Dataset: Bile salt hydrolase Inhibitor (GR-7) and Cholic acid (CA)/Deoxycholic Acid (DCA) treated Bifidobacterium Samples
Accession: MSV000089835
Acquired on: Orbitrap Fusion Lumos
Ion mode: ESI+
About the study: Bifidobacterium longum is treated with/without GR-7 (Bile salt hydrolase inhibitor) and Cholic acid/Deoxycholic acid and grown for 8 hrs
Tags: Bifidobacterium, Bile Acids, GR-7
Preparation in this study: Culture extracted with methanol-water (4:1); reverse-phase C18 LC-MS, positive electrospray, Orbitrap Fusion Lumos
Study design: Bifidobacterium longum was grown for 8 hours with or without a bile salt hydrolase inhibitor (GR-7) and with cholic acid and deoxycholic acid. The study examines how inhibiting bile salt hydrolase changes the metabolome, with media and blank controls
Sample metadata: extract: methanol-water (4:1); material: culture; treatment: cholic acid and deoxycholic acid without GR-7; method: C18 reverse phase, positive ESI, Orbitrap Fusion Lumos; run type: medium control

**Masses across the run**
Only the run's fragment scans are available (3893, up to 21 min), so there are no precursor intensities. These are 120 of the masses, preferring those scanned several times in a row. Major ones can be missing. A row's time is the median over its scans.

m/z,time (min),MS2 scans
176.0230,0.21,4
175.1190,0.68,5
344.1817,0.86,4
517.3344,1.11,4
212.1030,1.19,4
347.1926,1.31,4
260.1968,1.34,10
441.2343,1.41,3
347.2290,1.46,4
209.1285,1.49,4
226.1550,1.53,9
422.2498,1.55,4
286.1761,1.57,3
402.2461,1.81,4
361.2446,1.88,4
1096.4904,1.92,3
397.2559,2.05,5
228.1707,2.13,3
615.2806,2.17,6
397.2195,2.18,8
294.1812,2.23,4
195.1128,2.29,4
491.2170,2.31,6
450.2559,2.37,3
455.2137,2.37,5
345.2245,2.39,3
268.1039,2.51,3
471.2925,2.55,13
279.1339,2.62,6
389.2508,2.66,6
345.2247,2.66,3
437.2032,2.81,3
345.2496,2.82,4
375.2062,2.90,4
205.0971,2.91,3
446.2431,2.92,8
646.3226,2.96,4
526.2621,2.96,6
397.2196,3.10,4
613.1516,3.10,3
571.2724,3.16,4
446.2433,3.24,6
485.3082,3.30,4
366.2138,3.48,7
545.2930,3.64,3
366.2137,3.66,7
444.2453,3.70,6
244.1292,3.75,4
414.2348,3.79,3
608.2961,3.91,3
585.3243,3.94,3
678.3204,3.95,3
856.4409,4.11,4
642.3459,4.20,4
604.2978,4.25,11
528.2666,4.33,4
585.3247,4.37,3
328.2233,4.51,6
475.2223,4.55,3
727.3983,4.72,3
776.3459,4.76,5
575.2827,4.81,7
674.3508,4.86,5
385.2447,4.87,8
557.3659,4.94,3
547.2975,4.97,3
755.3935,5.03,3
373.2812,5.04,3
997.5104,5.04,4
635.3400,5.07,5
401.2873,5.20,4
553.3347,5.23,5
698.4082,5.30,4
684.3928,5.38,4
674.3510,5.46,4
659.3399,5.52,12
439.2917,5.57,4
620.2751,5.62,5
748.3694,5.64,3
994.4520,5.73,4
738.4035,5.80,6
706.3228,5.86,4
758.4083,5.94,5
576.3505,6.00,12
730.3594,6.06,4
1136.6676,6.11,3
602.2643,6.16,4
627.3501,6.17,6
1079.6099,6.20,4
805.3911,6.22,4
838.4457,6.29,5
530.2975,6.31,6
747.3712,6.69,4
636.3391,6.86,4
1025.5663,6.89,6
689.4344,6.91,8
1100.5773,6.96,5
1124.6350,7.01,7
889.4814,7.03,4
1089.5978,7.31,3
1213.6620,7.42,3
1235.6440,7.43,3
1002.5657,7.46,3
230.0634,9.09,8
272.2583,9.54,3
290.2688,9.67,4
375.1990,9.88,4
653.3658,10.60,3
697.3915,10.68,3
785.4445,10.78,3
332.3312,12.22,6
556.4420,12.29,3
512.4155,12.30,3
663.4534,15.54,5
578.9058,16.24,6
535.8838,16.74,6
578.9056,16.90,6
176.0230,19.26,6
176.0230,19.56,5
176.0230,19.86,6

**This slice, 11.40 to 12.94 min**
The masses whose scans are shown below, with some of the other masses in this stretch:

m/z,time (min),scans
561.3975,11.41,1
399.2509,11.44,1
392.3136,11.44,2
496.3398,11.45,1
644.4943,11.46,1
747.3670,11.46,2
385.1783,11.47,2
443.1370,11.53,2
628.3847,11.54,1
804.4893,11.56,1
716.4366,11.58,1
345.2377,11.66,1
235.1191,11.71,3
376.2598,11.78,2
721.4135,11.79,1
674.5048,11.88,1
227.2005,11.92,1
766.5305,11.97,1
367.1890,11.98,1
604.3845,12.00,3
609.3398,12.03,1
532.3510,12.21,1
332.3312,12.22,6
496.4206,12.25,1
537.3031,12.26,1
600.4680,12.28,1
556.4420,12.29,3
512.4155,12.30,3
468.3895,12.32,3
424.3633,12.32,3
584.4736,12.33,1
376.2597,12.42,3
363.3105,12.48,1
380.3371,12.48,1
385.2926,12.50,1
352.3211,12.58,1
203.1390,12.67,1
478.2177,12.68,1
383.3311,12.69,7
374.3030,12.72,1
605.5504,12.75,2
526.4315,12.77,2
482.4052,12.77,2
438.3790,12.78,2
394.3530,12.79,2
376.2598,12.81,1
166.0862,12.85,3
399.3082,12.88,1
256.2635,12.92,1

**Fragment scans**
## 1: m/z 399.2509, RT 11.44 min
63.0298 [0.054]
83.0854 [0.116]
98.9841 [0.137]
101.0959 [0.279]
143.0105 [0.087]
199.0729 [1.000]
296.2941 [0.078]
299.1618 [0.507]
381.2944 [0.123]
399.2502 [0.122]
Tri(butoxyethyl)phosphate, C18H39O7P, [M+H]+, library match (level 2). SMILES CCCCOCCOP(=O)(OCCOCCCC)OCCOCCCC.
Peaks: 83.0854: C6H11+; 98.9841: H4O4P+; 101.0959: C6H13O+ from *CCOCCCC; 143.0105: C2H8O5P+; 199.0729: C6H16O5P+; 299.1618: C12H28O6P+ from *OP(=O)(OCCOCCCC)OCCOCCCC; 399.2502: precursor

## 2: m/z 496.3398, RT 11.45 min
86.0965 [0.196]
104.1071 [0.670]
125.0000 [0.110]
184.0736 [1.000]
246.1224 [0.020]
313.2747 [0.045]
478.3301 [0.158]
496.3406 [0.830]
Lipid: LPC 16:0 (C24H50NO7P, [M+H]+).
Peaks: 86.0965: C5H12N+; 104.1071: C5H14NO+; 125.0000: C2H6O4P+; 184.0736: C5H15NO4P+; 478.3301: C24H49NO6P+ (loss of H2O); 496.3406: precursor

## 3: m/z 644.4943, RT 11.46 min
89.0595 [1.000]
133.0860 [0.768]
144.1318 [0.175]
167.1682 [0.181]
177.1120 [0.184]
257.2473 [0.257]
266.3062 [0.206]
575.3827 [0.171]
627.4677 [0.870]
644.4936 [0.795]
Ion C32H70NO11+, likely [M+NH4]+ of C32H66O11; structure open.
Structure candidates for C32H66O11 [M+NH4]+, most likely first: CCCCCCCCCCCCOCCOCCOCCOCCOCCOCCOCCOCCOCCOCCO, p=0.51; not listed, p=0.49
Peaks: 89.0595: C4H9O2+; 133.0860: C6H13O3+; 177.1120: C8H17O4+; 257.2473: C16H33O2+; 627.4677: C32H67O11+ (loss of NH3); 644.4936: precursor

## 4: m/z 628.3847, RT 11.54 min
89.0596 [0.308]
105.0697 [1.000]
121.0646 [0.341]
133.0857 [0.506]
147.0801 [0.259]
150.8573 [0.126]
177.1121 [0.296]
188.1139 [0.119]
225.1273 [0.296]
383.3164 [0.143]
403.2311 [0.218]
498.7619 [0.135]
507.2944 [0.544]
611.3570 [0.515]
Ion formula probably C36H54NO8+.
Peaks: 105.0697: C8H9+; 121.0646: C8H9O+; 147.0801: C10H11O+; 225.1273: C16H17O+; 403.2311: C20H35O8+; 507.2944: C28H43O8+ (loss of C8H11N); 611.3570: C36H51O8+ (loss of NH3)

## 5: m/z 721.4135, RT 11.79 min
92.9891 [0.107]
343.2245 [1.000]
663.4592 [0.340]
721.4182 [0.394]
Ion formula probably C37H62NaO12+.
Peaks: 343.2245: C20H32NaO3+; 721.4182: precursor

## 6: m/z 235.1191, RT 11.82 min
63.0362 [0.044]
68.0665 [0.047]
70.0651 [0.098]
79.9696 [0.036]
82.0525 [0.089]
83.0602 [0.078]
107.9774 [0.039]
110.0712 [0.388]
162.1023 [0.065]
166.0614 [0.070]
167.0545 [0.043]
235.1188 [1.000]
Composition C11H15N4O2+; not identified further. Class: Carboxylic acids and derivatives.
Peaks: 70.0651: C4H8N+ (loss of C7H7N3O2); 83.0602: C4H7N2+ (loss of C7H8N2O2); 110.0712: C5H8N3+ (loss of C6H7NO2); 162.1023: C9H12N3+ (loss of C2H3NO2); 166.0614: C7H8N3O2+ (loss of C4H7N); 235.1188: precursor

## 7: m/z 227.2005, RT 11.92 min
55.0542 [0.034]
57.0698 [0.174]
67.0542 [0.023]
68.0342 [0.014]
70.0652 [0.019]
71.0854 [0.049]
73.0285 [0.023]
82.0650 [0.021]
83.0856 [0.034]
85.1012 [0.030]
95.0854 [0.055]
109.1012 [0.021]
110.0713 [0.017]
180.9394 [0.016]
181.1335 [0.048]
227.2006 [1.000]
Fragments with one fitting formula: 109.1012 C8H13+, 95.0854 C7H11+, 85.1012 C6H13+, 83.0856 C6H11+, 73.0285 C3H5O2+, 71.0854 C5H11+, 67.0542 C5H7+, 57.0698 C4H9+, 55.0542 C4H7+.

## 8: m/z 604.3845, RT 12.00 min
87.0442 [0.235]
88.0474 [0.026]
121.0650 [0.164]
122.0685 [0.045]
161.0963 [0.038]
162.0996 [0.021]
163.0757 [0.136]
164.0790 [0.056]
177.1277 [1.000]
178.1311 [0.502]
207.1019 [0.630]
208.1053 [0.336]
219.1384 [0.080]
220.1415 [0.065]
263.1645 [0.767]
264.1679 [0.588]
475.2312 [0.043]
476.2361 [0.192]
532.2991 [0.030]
Cc1cc(CCC(=O)OCCOCCOCCOC(=O)CCc2cc(C)c(O)c(C(C)(C)C)c2)cc(C(C)(C)C)c1O or a close isomer (C34H50O8, [M+NH4]+).
Structure candidates for C34H50O8 [M+NH4]+, most likely first: Cc1cc(CCC(=O)OCCOCCOCCOC(=O)CCc2cc(C)c(O)c(C(C)(C)C)c2)cc(C(C)(C)C)c1O, p=0.45; not listed, p=0.55
Peaks: 87.0442: C4H7O2+; 121.0650: C8H9O+; 163.0757: C10H11O2+; 177.1277: C12H17O+; 207.1019: C12H15O3+; 219.1384: C14H19O2+; 263.1645: C16H23O3+; 475.2312: C26H35O8+ (loss of C8H19N)

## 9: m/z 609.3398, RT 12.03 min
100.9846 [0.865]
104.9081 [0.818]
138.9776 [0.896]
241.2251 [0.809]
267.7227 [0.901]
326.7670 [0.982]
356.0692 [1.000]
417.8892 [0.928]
Comes out with scan 8, and together they fit one molecule, C34H50O8, as [M+NH4]+ there and [M+Na]+ here. That would make the ion C34H50NaO8+.

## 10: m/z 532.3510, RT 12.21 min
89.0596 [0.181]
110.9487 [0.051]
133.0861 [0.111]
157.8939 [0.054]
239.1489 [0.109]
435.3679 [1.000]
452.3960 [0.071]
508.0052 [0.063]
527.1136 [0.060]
[M+NH4]+ of C24H50O9S; a weak lead is CCCCCCCCCCCCCCOCCOCCOCCOCCOCCOS(=O)(=O)O or something close to it.
Peaks: 89.0596: C4H9O2+; 133.0861: C6H13O3+; 239.1489: C10H23O6+; 435.3679: C24H51O6+ (loss of H3NO3S)

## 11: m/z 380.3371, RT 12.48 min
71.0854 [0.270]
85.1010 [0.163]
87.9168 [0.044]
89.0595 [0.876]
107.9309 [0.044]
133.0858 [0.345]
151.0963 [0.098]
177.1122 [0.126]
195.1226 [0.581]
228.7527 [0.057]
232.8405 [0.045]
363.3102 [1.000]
[M+NH4]+ of C20H42O5; probably 3,6,9,12-Tetraoxatetracosan-1-ol, CCCCCCCCCCCCOCCOCCOCCOCCO or a near isomer.
Peaks: 71.0854: C5H11+; 85.1010: C6H13+; 151.0963: C6H15O4+; 195.1226: C8H19O5+ (loss of C12H27N); 363.3102: C20H43O5+ (loss of NH3)

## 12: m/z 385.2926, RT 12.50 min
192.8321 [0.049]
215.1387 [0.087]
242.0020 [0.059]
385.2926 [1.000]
Appears at about the same time as scan 11, and together they fit one molecule, C20H42O5, as [M+NH4]+ there and [M+Na]+ here. So this ion is probably C20H42NaO5+.

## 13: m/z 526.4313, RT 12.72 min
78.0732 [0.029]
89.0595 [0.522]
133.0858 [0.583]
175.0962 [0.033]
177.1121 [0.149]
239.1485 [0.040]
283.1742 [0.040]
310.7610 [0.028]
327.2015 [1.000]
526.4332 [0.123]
Ion C27H60NO8+, likely [M+NH4]+ of C27H56O8; structure open.
Peaks: 239.1485: C10H23O6+; 327.2015: C14H31O8+ (loss of C13H29N); 526.4332: precursor

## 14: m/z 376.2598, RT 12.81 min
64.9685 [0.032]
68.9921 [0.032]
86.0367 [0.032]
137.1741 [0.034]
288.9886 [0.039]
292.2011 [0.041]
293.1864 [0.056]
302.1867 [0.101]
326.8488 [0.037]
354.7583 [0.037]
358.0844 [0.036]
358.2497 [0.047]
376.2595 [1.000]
Ion formula probably C21H34N3O3+.

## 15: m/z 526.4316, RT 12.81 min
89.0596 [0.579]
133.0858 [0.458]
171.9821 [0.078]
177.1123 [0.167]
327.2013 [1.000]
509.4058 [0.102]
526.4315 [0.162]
Ion C27H60NO8+, likely [M+NH4]+ of C27H56O8; structure open.
Peaks: 327.2013: C14H31O8+ (loss of C13H29N); 509.4058: C27H57O8+ (loss of NH3); 526.4315: precursor

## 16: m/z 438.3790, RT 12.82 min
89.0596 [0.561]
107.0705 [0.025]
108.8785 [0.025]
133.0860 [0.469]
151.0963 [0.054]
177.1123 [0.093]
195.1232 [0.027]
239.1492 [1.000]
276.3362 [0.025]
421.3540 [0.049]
Ion C23H52NO6+, likely [M+NH4]+ of C23H48O6; structure open. Class: Organooxygen compounds.
Structure candidates for C23H48O6 [M+NH4]+, most likely first: 2-[2-[2-[2-(2-tridecoxyethoxy)ethoxy]ethoxy]ethoxy]ethanol, CCCCCCCCCCCCCOCCOCCOCCOCCOCCO, p=0.20; CCCCCCCCCCCC(C)OCCOCCOCCOCCOCCO (in silico), p=0.11; not listed, p=0.69
Peaks: 151.0963: C6H15O4+; 239.1492: C10H23O6+ (loss of C13H29N)

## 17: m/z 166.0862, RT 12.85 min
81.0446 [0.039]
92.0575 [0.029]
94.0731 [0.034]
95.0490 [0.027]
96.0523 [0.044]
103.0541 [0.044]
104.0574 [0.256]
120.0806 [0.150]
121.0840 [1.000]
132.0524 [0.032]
Composition C9H12NO2+; not identified further. Much of the strong signal is not assigned to this ion.

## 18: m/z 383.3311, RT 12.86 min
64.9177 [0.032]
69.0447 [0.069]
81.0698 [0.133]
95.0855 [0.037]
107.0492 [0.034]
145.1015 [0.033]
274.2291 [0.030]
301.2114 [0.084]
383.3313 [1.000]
Ion formula probably C27H43O+.
Structure candidates for C27H42O [M+H]+, most likely first: 3,5-cholestadien-7-one, CC(C)CCCC(C)C1CCC2C3C(=O)C=C4C=CCCC4(C)C3CCC12C, p=0.42; not listed, p=0.58
Peaks: 81.0698: C6H9+; 95.0855: C7H11+; 107.0492: C7H7O+; 145.1015: C11H13+; 274.2291: C19H30O+•; 383.3313: precursor

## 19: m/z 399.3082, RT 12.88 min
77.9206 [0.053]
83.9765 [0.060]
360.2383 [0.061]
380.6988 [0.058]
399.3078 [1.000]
Composition C21H44NaO5+; not identified further. This ion alone may not settle the call.

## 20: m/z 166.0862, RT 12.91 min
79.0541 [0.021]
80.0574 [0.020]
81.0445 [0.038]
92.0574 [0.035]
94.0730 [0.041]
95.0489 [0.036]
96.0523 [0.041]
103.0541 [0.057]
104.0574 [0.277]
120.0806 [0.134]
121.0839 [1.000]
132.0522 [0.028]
Composition C9H12NO2+; not identified further. Much of the strong signal is not assigned to this ion.

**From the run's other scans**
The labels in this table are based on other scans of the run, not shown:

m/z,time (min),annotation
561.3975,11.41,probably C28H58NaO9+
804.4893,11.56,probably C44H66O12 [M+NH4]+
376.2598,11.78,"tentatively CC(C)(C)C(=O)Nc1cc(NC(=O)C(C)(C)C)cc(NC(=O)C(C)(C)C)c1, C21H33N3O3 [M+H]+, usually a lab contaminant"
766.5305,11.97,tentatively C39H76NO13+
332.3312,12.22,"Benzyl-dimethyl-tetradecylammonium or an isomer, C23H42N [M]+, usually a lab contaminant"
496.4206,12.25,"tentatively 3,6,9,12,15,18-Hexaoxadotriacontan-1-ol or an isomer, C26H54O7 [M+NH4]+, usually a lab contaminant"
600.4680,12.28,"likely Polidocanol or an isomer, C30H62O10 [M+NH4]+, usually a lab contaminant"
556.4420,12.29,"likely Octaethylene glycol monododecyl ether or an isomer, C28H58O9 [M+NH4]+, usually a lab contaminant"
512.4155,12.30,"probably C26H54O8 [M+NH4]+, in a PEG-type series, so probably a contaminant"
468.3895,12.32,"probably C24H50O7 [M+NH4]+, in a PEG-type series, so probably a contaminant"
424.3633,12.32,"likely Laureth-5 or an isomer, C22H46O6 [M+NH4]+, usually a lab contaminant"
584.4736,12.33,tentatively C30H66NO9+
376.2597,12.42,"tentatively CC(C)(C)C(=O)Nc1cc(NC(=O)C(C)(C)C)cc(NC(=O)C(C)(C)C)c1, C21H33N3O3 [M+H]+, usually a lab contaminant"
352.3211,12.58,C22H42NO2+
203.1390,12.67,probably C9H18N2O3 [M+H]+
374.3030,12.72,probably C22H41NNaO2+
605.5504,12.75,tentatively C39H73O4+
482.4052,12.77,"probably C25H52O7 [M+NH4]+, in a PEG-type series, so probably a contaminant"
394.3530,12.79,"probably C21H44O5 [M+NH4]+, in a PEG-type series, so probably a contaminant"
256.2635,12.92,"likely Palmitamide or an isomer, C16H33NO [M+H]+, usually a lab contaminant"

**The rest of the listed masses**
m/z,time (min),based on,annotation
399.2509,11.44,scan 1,"putatively Tri(butoxyethyl)phosphate, C18H39O7P [M+H]+, usually a lab contaminant"
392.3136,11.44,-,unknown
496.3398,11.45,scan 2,"LPC 16:0, C24H50NO7P [M+H]+"
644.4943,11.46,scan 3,probably C32H66O11 [M+NH4]+
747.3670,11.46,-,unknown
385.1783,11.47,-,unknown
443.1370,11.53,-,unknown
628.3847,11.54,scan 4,tentatively C36H54NO8+
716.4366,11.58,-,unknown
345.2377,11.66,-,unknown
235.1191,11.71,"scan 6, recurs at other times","C11H15N4O2+ (perhaps background, or a peak's tail)"
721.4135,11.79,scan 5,tentatively C37H62NaO12+
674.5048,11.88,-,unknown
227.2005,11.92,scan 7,unknown
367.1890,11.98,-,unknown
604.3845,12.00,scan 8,"Cc1cc(CCC(=O)OCCOCCOCCOC(=O)CCc2cc(C)c(O)c(C(C)(C)C)c2)cc(C(C)(C)C)c1O or an isomer, C34H50O8 [M+NH4]+, usually a lab contaminant"
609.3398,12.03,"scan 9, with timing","probably [M+Na]+ of the molecule that gives 604.3845 (C34H50O8), usually a lab contaminant"
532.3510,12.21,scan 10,"tentatively CCCCCCCCCCCCCCOCCOCCOCCOCCOCCOS(=O)(=O)O or an isomer, C24H50O9S [M+NH4]+, usually a lab contaminant"
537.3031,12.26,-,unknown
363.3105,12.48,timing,"probably [M+H]+ of the molecule that gives 380.3371 (likely 3,6,9,12-Tetraoxatetracosan-1-ol or an isomer), usually a lab contaminant"
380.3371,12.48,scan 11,"likely 3,6,9,12-Tetraoxatetracosan-1-ol or an isomer, C20H42O5 [M+NH4]+, usually a lab contaminant"
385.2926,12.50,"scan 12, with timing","probably [M+Na]+ of the molecule that gives 380.3371 (likely 3,6,9,12-Tetraoxatetracosan-1-ol or an isomer), usually a lab contaminant"
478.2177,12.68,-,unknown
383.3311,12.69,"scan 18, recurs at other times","tentatively C27H43O+ (perhaps background, or a peak's tail)"
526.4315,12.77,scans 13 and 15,"probably C27H56O8 [M+NH4]+, in a PEG-type series, so probably a contaminant"
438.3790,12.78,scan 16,"probably C23H48O6 [M+NH4]+, in a PEG-type series, so probably a contaminant"
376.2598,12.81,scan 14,tentatively C21H34N3O3+
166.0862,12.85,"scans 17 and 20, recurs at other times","probably C9H12NO2+ (the spectrum may be mixed) (perhaps background, or a peak's tail)"
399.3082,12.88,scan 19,probably C21H44NaO5+

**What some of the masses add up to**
- At 12.00 min, 2 masses probably come from one molecule, Cc1cc(CCC(=O)OCCOCCOCCOC(=O)CCc2cc(C)c(O)c(C(C)(C)C)c2)cc(C(C)(C)C)c1O or an isomer (C34H50O8), usually a lab contaminant: 604.3845 [M+NH4]+ and 609.3398 [M+Na]+.
- At 12.48 min, 3 masses probably come from one molecule, likely 3,6,9,12-Tetraoxatetracosan-1-ol or an isomer (C20H42O5), usually a lab contaminant: 380.3371 [M+NH4]+, 363.3105 [M+H]+ and 385.2926 [M+Na]+.